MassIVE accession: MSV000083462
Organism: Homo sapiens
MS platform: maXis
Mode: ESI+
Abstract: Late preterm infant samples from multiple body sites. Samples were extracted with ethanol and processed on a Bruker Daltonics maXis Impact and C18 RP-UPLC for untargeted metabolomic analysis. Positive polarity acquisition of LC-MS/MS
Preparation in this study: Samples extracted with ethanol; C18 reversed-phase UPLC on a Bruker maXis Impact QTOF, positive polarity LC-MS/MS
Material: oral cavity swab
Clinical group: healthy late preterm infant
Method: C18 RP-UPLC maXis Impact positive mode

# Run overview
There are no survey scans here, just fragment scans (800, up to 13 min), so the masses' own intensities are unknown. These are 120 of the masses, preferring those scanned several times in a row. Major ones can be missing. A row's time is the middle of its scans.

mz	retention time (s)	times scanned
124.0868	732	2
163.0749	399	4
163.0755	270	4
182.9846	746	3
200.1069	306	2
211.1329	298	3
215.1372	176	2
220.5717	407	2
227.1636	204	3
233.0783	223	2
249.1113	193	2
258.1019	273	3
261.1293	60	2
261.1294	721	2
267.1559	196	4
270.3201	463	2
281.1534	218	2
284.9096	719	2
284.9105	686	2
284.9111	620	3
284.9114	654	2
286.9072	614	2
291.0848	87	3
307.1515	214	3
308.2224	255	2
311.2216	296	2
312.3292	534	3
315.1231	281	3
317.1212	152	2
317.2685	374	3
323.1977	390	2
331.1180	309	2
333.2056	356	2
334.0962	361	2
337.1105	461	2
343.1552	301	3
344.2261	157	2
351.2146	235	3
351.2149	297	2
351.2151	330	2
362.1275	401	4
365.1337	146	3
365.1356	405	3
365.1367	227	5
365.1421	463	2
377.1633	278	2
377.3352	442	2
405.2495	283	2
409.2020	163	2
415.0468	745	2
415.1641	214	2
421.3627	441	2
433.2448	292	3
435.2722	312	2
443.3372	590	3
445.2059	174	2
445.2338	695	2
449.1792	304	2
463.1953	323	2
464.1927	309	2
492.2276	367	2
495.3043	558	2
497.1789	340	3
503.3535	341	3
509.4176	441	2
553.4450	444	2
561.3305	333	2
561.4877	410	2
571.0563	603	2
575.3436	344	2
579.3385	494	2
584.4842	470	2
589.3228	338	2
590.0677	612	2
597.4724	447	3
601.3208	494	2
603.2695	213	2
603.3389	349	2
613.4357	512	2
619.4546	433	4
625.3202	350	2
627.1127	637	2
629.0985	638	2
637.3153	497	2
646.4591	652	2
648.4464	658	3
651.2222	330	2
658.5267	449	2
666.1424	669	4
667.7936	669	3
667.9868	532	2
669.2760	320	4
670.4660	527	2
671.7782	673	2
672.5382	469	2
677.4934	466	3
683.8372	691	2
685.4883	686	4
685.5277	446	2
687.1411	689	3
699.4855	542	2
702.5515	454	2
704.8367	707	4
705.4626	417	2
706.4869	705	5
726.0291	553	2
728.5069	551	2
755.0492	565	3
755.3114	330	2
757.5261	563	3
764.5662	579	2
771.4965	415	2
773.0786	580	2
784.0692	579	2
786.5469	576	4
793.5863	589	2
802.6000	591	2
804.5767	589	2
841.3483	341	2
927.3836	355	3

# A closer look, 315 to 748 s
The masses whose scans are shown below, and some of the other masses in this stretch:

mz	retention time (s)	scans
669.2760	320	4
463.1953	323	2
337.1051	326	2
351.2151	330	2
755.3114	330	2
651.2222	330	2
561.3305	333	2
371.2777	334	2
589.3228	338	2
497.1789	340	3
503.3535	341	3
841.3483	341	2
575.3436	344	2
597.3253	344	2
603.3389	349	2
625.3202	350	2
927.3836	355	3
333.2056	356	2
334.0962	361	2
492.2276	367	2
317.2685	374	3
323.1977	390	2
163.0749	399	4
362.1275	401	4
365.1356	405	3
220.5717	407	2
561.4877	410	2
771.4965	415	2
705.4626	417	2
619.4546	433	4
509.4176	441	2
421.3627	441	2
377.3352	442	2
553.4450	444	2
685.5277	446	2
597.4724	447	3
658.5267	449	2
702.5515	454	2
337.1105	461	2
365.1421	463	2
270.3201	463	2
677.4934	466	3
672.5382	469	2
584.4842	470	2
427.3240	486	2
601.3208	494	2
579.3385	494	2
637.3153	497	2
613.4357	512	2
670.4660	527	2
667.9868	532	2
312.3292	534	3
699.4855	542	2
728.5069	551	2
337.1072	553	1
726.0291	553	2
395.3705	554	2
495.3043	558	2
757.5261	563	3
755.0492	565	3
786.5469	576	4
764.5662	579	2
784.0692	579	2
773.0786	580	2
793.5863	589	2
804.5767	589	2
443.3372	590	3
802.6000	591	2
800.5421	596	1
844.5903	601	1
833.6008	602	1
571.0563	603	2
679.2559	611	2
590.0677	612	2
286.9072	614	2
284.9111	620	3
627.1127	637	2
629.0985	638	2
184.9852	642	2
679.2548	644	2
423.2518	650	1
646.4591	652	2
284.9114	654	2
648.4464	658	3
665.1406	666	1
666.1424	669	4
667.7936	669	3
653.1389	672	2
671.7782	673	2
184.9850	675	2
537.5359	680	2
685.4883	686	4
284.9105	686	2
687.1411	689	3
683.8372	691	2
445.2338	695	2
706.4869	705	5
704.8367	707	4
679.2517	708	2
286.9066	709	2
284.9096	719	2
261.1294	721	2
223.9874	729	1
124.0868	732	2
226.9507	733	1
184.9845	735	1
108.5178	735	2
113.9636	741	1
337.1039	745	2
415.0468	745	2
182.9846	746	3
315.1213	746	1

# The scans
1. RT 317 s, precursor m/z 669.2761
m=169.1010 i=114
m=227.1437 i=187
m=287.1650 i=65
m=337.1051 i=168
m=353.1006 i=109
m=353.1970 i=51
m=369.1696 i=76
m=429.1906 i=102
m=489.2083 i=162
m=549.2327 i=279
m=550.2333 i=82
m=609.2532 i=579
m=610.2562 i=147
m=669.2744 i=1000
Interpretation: Ion formula probably C30H46NaO15+. A better scan would help confirm this. Estimated probability 0.72.
Assigned peaks: 169.1010 C13H13+; 227.1437 C16H19O+; 287.1650 C18H23O3+; 353.1970 C19H29O6+; 369.1696 C20H26NaO5+; 489.2083 C24H34NaO9+ (loss of C6H12O6); 669.2744 C30H46NaO15+ (precursor)

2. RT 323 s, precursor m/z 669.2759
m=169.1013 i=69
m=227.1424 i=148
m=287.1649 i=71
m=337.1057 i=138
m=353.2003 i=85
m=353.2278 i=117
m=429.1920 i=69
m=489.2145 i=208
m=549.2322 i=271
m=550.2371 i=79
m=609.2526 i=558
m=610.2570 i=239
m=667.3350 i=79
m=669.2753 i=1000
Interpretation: C30H46NaO15+; most likely C30H46O15 as [M+Na]+. No structure assigned. A better scan would help confirm this. Estimated probability 0.71.
Assigned peaks: 169.1013 C13H13+; 287.1649 C18H23O3+; 429.1920 C17H33O12+; 489.2145 C19H37O14+ (loss of C11H9NaO); 669.2753 C30H46NaO15+ (precursor)

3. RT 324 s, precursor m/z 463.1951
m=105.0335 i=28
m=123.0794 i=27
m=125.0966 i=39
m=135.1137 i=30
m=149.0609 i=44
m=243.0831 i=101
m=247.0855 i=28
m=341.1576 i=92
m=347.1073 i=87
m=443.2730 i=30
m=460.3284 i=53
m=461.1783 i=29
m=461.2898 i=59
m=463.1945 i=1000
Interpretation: Ion formula probably C22H32NaO9+. A better scan would help confirm this. Estimated probability 0.78.
Assigned peaks: 105.0335 C7H5O+; 125.0966 C8H13O+; 149.0609 C9H9O2+; 347.1073 C16H20NaO7+ (loss of C6H12O2); 463.1945 C22H32NaO9+ (precursor)

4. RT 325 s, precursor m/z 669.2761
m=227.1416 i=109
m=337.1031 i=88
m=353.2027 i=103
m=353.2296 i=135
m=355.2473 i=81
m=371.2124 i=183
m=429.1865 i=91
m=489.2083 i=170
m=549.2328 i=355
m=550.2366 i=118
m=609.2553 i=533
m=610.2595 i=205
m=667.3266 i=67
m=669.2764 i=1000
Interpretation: C30H46NaO15+; most likely C30H46O15 as [M+Na]+. No structure assigned. Estimated probability 0.75.
Assigned peaks: 429.1865 C22H30NaO7+; 489.2083 C24H34NaO9+ (loss of C6H12O6); 669.2764 C30H46NaO15+ (precursor)

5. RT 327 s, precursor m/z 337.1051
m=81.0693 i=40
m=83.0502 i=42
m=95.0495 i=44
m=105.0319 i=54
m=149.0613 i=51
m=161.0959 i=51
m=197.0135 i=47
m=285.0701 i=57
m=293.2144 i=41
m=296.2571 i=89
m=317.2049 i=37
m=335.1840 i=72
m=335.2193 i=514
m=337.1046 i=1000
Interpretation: Ion formula probably C18H18NaO5+. A better scan would help confirm this.

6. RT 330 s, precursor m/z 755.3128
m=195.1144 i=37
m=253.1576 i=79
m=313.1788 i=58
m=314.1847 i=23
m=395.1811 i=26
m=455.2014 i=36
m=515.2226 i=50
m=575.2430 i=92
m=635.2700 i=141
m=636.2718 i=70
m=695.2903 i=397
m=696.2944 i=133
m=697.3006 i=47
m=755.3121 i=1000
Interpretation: Ion formula probably C34H52NaO17+. Estimated probability 0.67.
Assigned peaks: 455.2014 C24H32NaO7+; 515.2226 C26H36NaO9+; 575.2430 C28H40NaO11+ (loss of C6H12O6); 755.3121 C34H52NaO17+ (precursor)

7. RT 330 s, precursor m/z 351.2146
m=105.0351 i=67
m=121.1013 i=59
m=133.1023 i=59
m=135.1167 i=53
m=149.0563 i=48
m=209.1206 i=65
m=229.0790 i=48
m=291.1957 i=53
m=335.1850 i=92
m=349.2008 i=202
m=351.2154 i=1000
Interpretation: Ion formula probably C20H31O5+. A better scan would help confirm this.

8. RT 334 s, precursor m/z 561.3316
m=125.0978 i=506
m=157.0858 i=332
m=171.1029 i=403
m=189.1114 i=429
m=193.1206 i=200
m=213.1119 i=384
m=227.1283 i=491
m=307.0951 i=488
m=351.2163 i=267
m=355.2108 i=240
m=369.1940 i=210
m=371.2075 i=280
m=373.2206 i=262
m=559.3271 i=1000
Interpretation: Ion formula probably C28H49O11+. A better scan would help confirm this. Estimated probability 0.62.
Assigned peaks: 157.0858 C8H13O3+; 171.1029 C9H15O3+; 189.1114 C9H17O4+; 193.1206 C12H17O2+; 213.1119 C11H17O4+; 227.1283 C12H19O4+; 307.0951 C19H15O4+; 351.2163 C20H31O5+; 355.2108 C19H31O6+; 371.2075 C19H31O7+ (loss of C9H18O4); 373.2206 C19H33O7+ (loss of C9H16O4)

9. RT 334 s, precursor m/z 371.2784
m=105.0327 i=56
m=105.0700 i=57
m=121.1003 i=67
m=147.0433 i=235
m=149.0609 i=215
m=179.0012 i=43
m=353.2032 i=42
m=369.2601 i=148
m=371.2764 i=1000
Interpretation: Ion formula probably C21H39O5+. A better scan would help confirm this. Estimated probability 0.85.
Assigned peaks: 105.0327 C7H5O+; 105.0700 C8H9+; 121.1003 C9H13+; 147.0433 C9H7O2+; 149.0609 C9H9O2+; 371.2764 C21H39O5+ (precursor)

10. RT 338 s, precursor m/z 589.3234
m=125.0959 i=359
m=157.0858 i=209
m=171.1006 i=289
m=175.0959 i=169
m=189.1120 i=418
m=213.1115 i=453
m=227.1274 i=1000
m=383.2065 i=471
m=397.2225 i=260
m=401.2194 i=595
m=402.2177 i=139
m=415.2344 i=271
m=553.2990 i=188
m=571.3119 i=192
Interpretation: Ion formula probably C29H49O12+. Another ion of the same compound would help confirm this. Estimated probability 0.85.
Assigned peaks: 125.0959 C8H13O+; 157.0858 C8H13O3+; 171.1006 C9H15O3+; 175.0959 C8H15O4+; 189.1120 C9H17O4+; 213.1115 C11H17O4+; 227.1274 C12H19O4+; 383.2065 C20H31O7+; 397.2225 C21H33O7+ (loss of C8H16O5); 401.2194 C20H33O8+ (loss of C9H16O4); 415.2344 C21H35O8+ (loss of C8H14O4); 553.2990 C29H45O10+ (loss of 2 H2O); 571.3119 C29H47O11+ (loss of H2O)

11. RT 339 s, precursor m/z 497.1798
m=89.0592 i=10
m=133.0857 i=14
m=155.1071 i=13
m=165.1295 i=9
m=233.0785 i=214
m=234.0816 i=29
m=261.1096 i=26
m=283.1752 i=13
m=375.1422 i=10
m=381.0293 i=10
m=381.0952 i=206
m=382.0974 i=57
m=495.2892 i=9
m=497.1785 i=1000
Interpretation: C25H30NaO9+; most likely C25H30O9 as [M+Na]+. No structure assigned. Estimated probability 0.90. Likely class: Benzene and substituted derivatives.
Assigned peaks: 89.0592 C4H9O2+; 133.0857 C6H13O3+; 155.1071 C9H15O2+; 381.0952 C19H18NaO7+ (loss of C6H12O2); 497.1785 C25H30NaO9+ (precursor)

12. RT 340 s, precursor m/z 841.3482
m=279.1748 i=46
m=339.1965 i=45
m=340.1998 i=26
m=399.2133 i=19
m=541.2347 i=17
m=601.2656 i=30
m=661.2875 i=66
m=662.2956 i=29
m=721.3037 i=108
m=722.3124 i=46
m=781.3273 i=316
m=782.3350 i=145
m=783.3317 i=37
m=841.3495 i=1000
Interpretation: Mass differences fit C2H4O2 to 781.3273, C6H12O6 to 661.2875. No confident formula. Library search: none.

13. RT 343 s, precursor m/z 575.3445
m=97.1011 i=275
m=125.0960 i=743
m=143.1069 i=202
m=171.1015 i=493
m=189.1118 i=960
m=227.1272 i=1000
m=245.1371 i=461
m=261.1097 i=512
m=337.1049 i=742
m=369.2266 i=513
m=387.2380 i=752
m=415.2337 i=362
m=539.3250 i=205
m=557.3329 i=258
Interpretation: Ion formula probably C29H51O11+.
Assigned peaks: 97.1011 C7H13+; 125.0960 C8H13O+; 143.1069 C8H15O2+; 171.1015 C9H15O3+; 189.1118 C9H17O4+; 227.1272 C12H19O4+; 245.1371 C12H21O5+; 261.1097 C15H17O4+; 369.2266 C20H33O6+; 387.2380 C20H35O7+ (loss of C9H16O4); 415.2337 C21H35O8+ (loss of C8H16O3); 539.3250 C29H47O9+ (loss of 2 H2O); 557.3329 C29H49O10+ (loss of H2O)

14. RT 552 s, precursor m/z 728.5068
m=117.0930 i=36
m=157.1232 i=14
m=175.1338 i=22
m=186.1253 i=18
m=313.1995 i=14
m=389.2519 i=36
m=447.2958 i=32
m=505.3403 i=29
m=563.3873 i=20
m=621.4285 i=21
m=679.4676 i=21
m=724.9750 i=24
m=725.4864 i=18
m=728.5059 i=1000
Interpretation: Fragments with one fitting formula: 157.1232 C9H17O2+. No confident formula. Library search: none.

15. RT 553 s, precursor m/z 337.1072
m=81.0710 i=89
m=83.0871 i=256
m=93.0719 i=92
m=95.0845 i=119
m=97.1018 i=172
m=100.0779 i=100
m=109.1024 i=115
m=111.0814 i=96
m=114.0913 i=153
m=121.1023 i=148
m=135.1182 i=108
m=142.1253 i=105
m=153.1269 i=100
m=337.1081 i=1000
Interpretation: Fragments with one fitting formula: 135.1182 C10H15+, 121.1023 C9H13+, 109.1024 C8H13+, 97.1018 C7H13+, 81.0710 C6H9+. No confident formula. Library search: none.

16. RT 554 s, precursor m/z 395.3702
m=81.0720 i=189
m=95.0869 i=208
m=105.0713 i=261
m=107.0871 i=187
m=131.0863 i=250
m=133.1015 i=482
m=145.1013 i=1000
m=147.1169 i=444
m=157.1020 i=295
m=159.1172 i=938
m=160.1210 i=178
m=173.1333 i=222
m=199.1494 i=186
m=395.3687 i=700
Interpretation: Ion formula probably C29H47+. Estimated probability 0.85. Likely class: Steroids and steroid derivatives. A better scan would help confirm this.
Assigned peaks: 95.0869 C7H11+; 105.0713 C8H9+; 131.0863 C10H11+; 133.1015 C10H13+; 145.1013 C11H13+; 147.1169 C11H15+; 157.1020 C12H13+; 159.1172 C12H15+; 173.1333 C13H17+; 199.1494 C15H19+ (loss of C14H28); 395.3687 C29H47+ (precursor)
Possible structures (probability): Ikshusterol, CCC(CCC(C)C1CCC2C3C(O)C=C4CC(O)CCC4(C)C3CCC12C)C(C)C as [M+H-2H2O]+: 15%; Stigmast-4-ene-3,6-diol, CCC(CCC(C)C1CCC2C3CC(O)C4=CC(O)CCC4(C)C3CCC12C)C(C)C as [M+H-2H2O]+: 4%; CCC(CCC(C)C1CCC2C3C=CC4=CC=CCC4(C)C3CCC12C)C(C)C as [M+H]+: 3%; something else: 78%

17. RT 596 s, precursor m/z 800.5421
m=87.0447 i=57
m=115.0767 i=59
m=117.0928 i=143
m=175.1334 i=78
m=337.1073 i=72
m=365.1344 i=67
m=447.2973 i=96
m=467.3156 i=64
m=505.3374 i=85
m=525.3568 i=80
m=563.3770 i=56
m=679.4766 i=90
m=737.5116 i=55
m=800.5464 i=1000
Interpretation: Fragments with one fitting formula: 115.0767 C6H11O2+, 87.0447 C4H7O2+. No confident formula. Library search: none.

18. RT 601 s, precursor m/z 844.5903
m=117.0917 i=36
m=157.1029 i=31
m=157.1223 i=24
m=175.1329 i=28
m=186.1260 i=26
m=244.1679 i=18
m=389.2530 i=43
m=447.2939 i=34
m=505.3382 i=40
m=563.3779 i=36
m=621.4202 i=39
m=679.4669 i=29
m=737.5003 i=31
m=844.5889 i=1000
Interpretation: No confident formula. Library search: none.

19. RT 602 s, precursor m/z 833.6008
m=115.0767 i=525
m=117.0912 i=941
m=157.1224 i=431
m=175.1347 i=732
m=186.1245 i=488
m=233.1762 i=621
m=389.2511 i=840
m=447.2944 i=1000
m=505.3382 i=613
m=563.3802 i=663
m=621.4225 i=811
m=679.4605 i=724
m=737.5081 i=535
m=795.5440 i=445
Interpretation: Fragments with one fitting formula: 115.0767 C6H11O2+. No confident formula. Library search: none.

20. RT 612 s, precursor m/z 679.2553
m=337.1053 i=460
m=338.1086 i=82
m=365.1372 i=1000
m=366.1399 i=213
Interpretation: Candidate ion formulas, none certain: C40H39O10+, score 0.14. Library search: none.

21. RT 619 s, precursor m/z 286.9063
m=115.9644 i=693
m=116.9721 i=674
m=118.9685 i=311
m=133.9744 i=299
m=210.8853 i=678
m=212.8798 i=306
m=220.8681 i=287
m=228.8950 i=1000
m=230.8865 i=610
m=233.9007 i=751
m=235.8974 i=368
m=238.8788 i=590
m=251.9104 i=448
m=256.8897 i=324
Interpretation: Likely inorganic or metal-containing ion. Estimated probability 0.80.

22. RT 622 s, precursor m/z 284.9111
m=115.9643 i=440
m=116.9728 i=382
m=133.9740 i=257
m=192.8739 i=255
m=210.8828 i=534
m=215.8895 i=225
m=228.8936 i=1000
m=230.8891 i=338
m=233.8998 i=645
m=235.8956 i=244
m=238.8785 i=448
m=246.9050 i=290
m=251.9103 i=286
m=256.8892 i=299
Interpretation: Likely inorganic or metal-containing ion. Estimated probability 0.80.

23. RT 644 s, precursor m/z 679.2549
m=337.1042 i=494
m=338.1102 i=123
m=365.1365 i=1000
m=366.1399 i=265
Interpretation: Candidate ion formulas, none certain: C33H43O15+, score 0.36; C31H44NaO15+, score 0.11. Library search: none.

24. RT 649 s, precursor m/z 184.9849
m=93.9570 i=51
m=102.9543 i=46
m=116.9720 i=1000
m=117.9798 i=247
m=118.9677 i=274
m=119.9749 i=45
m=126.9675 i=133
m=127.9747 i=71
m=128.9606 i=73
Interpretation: Likely inorganic or metal-containing ion. Estimated probability 0.80.

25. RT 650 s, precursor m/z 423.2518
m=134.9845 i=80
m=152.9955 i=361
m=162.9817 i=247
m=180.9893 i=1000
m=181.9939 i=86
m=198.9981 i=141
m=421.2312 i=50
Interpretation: Tentatively dibutyl 2-dibutoxyphosphorylbutanedioate, CCCCOC(=O)CC(C(=O)OCCCC)P(=O)(OCCCC)OCCCC (C20H39O7P, [M+H]+). A better scan would help confirm this. Estimated probability 0.57.
Assigned peaks: 134.9845 C3H4O4P+; 152.9955 C3H6O5P+; 180.9893 C4H6O6P+; 198.9981 C4H8O7P+
Possible structures for C20H39O7P [M+H]+ (probability): dibutyl 2-dibutoxyphosphorylbutanedioate, CCCCOC(=O)CC(C(=O)OCCCC)P(=O)(OCCCC)OCCCC: 57%; something else: 43%

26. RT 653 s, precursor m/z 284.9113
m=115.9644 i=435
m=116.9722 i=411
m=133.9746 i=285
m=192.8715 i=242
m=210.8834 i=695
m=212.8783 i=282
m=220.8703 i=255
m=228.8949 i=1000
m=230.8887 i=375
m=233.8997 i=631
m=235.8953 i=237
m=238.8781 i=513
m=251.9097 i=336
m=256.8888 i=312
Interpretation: Likely inorganic or metal-containing ion. Estimated probability 0.80.

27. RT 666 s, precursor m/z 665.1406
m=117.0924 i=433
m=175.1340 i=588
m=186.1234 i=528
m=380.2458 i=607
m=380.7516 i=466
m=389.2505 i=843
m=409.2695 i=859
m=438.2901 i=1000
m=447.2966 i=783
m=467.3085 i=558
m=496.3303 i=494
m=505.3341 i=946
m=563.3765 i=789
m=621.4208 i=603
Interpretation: Fragments with one fitting formula: 117.0924 C6H13O2+. No confident formula. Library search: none.

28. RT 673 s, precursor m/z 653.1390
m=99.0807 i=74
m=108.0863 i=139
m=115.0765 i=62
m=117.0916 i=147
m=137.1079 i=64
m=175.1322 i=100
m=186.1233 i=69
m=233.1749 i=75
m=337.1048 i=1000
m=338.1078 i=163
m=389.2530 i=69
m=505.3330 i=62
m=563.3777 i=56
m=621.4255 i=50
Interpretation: Fragments with one fitting formula: 137.1079 C8H13N2+, 115.0765 C6H11O2+. No confident formula. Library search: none.

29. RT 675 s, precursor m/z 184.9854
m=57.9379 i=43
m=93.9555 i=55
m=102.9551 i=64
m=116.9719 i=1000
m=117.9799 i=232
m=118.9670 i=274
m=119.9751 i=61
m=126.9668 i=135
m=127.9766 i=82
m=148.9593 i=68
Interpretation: Likely inorganic or metal-containing ion. Estimated probability 0.80.

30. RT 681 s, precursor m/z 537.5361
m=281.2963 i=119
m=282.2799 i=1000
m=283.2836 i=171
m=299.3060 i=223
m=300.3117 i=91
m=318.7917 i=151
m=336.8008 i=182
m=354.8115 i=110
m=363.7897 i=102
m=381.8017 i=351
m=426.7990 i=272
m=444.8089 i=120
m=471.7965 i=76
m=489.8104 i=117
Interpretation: Tentatively N-[2-(hexadecanoylamino)ethyl]hexadecanamide, CCCCCCCCCCCCCCCC(=O)NCCNC(=O)CCCCCCCCCCCCCCC or a related isomer (C34H68N2O2, [M+H]+). Some main peaks are unassigned, so the spectrum may be mixed.

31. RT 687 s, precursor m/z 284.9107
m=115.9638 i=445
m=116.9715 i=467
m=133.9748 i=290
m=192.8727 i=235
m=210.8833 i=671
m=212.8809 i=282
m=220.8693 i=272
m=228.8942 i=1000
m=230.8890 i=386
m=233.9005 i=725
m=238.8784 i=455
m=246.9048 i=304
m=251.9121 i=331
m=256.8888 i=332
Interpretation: Likely inorganic or metal-containing ion. Estimated probability 0.80.

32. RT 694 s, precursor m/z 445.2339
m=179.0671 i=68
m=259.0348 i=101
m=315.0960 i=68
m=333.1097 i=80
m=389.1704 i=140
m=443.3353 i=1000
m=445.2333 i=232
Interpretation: Ion formula probably C20H39NaO7P+. Some main peaks are unassigned, so the spectrum may be mixed.

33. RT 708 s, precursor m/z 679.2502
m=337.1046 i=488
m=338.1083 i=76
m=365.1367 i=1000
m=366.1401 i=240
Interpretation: Candidate ion formulas, none certain: C40H39O10+, score 0.18. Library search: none.

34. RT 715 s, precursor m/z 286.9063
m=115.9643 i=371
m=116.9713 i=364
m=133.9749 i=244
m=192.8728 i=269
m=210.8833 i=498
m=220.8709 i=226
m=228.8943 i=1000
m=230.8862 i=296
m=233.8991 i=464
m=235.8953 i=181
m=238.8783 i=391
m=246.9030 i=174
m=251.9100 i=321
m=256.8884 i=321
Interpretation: Likely inorganic or metal-containing ion. Estimated probability 0.80.

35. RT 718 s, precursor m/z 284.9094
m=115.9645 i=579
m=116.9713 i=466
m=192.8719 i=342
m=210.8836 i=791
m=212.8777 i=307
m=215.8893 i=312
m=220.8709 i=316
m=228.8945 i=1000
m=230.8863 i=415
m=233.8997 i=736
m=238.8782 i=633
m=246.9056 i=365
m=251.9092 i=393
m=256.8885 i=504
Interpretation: Likely inorganic or metal-containing ion. Estimated probability 0.80.

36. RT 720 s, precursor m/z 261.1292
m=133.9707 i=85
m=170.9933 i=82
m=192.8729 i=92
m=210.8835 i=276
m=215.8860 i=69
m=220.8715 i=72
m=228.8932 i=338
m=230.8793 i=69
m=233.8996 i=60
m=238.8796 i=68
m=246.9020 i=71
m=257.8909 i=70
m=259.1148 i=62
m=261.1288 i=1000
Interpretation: Likely inorganic or metal-containing ion. Estimated probability 0.80.

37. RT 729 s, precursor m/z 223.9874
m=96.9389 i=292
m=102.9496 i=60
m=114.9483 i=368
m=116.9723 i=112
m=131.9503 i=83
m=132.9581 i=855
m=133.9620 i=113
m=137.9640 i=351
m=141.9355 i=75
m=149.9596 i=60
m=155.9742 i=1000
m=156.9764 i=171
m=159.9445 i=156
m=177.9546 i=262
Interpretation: Likely inorganic or metal-containing ion. Estimated probability 0.80.

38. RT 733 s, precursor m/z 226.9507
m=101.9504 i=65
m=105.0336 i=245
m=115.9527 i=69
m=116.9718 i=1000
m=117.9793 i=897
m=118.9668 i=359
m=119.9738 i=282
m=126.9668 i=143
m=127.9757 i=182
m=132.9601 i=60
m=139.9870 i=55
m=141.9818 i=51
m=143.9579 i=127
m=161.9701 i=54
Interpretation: Likely salt cluster ion. Estimated probability 0.80.

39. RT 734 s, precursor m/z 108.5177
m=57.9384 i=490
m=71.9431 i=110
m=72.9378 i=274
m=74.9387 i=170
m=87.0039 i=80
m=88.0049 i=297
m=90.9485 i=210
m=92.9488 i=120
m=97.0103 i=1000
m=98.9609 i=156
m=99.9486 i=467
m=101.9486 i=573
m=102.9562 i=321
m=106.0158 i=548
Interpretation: Likely inorganic or metal-containing ion. A better scan would help confirm this. Estimated probability 0.78.

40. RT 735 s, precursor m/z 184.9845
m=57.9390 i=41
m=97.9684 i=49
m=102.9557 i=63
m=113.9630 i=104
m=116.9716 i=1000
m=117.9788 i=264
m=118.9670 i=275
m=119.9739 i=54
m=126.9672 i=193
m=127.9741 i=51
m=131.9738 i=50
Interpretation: Likely inorganic or metal-containing ion. Estimated probability 0.80.

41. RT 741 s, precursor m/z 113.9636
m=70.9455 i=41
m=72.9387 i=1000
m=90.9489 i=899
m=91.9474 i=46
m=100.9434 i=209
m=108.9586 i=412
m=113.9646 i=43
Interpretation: Likely inorganic or metal-containing ion. Estimated probability 0.80.

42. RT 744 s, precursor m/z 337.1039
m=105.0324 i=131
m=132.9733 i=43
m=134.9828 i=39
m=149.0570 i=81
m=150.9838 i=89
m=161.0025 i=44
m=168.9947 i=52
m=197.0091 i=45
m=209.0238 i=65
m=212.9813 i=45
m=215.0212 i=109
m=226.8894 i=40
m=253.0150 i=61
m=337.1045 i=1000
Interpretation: Ion formula probably C18H18NaO5+. A better scan would help confirm this.

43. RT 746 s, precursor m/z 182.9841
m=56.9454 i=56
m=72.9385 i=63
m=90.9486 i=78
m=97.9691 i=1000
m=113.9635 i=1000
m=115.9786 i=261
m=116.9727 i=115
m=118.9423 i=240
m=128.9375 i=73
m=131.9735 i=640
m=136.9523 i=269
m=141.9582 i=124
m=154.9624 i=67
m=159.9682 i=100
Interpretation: Likely inorganic or metal-containing ion. Estimated probability 0.80.

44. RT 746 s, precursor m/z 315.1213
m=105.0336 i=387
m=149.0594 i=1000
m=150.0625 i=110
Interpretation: [M+H]+ of C18H18O5; probably Diethylene glycol dibenzoate, O=C(OCCOCCOC(=O)c1ccccc1)c1ccccc1 or a near isomer. Estimated probability 0.88.
Assigned peaks: 105.0336 C7H5O+; 149.0594 C9H9O2+ (loss of C9H10O3)
Possible structures for C18H18O5 [M+H]+ (probability): Diethylene glycol dibenzoate, O=C(OCCOCCOC(=O)c1ccccc1)c1ccccc1: 42%; something else: 58%

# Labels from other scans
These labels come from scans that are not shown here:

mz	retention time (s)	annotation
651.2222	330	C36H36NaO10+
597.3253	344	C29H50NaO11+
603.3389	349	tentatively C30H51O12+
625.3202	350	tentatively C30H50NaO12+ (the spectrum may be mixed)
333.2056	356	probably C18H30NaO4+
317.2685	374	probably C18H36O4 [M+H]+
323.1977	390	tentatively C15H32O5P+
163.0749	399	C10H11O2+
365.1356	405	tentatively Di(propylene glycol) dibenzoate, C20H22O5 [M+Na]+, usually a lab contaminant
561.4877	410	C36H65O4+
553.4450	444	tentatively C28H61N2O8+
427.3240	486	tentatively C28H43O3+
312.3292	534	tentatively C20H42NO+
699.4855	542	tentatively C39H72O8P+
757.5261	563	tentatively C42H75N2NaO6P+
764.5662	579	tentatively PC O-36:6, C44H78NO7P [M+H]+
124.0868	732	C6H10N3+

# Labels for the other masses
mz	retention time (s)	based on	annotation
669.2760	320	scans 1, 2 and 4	probably C30H46O15 [M+Na]+
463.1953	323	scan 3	tentatively C22H32NaO9+
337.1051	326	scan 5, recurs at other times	tentatively C18H18NaO5+ (perhaps background, or a peak's tail)
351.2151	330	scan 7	tentatively C20H31O5+
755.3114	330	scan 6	tentatively C34H52NaO17+
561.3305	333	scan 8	tentatively C28H49O11+
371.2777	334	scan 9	tentatively C21H39O5+
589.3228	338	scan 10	tentatively C29H49O12+
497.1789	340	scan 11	probably C25H30O9 [M+Na]+
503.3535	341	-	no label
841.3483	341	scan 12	no label
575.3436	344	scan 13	tentatively C29H51O11+
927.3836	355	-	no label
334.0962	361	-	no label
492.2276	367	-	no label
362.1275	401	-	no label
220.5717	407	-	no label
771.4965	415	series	probably an ethoxylated polymer, in a series 44.026 Da apart in neutral mass
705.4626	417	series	probably an ethoxylated polymer, in a series 44.026 Da apart in neutral mass
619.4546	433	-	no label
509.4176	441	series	probably an ethoxylated polymer, in a series 44.026 Da apart in neutral mass
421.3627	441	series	probably an ethoxylated polymer, in a series 44.026 Da apart in neutral mass
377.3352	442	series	probably an ethoxylated polymer, in a series 44.026 Da apart in neutral mass
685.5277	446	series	probably an ethoxylated polymer, in a series 44.026 Da apart in neutral mass
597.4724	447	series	probably an ethoxylated polymer, in a series 44.026 Da apart in neutral mass
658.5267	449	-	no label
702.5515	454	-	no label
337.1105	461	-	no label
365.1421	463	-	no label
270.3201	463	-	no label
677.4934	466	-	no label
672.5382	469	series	probably an ethoxylated polymer, in a series 44.026 Da apart in neutral mass
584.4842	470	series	probably an ethoxylated polymer, in a series 44.026 Da apart in neutral mass
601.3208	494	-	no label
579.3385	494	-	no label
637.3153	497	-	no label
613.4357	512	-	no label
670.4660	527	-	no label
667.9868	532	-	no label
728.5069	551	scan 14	no label
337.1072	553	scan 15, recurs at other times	no label (perhaps background, or a peak's tail)
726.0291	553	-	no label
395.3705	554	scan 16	tentatively C29H47+
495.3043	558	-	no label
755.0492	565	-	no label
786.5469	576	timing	probably [M+Na]+ of the molecule that gives 764.5662 (tentatively PC O-36:6)
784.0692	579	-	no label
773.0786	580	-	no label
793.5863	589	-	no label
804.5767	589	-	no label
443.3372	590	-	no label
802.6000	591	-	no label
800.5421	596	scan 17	no label
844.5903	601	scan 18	no label
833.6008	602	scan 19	no label
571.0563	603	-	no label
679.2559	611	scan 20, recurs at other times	no label (perhaps background, or a peak's tail)
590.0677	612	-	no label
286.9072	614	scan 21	probably an inorganic or metal-containing ion
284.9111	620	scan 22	probably an inorganic or metal-containing ion
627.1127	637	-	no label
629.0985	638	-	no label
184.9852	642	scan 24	probably an inorganic or metal-containing ion
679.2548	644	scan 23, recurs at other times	no label (perhaps background, or a peak's tail)
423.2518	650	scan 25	tentatively dibutyl 2-dibutoxyphosphorylbutanedioate, C20H39O7P [M+H]+, usually a lab contaminant
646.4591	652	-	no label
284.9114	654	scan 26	probably an inorganic or metal-containing ion
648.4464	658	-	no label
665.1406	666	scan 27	no label
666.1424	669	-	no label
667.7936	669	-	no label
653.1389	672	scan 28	no label
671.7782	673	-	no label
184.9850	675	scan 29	probably an inorganic or metal-containing ion
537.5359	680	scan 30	tentatively N-[2-(hexadecanoylamino)ethyl]hexadecanamide or an isomer, C34H68N2O2 [M+H]+ (the spectrum may be mixed), usually a lab contaminant
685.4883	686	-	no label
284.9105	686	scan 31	probably an inorganic or metal-containing ion
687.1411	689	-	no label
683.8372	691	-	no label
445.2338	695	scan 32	tentatively C20H39NaO7P+ (the spectrum may be mixed)
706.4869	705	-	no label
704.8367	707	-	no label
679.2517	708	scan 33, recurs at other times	no label (perhaps background, or a peak's tail)
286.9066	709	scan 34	probably an inorganic or metal-containing ion
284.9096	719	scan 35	probably an inorganic or metal-containing ion
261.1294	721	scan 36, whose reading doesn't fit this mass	no label
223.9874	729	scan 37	probably an inorganic or metal-containing ion
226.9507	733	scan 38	probably a salt cluster ion
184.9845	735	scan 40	probably an inorganic or metal-containing ion
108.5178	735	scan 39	probably an inorganic or metal-containing ion
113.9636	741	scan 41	probably an inorganic or metal-containing ion
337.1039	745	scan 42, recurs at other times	tentatively C18H18NaO5+ (perhaps background, or a peak's tail)
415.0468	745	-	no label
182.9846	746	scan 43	probably an inorganic or metal-containing ion
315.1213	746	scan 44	likely Diethylene glycol dibenzoate or an isomer, C18H18O5 [M+H]+, usually a lab contaminant

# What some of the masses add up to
- At 579 s, 2 masses probably come from one molecule, tentatively PC O-36:6 (C44H78NO7P): 764.5662 [M+H]+ and 786.5469 [M+Na]+.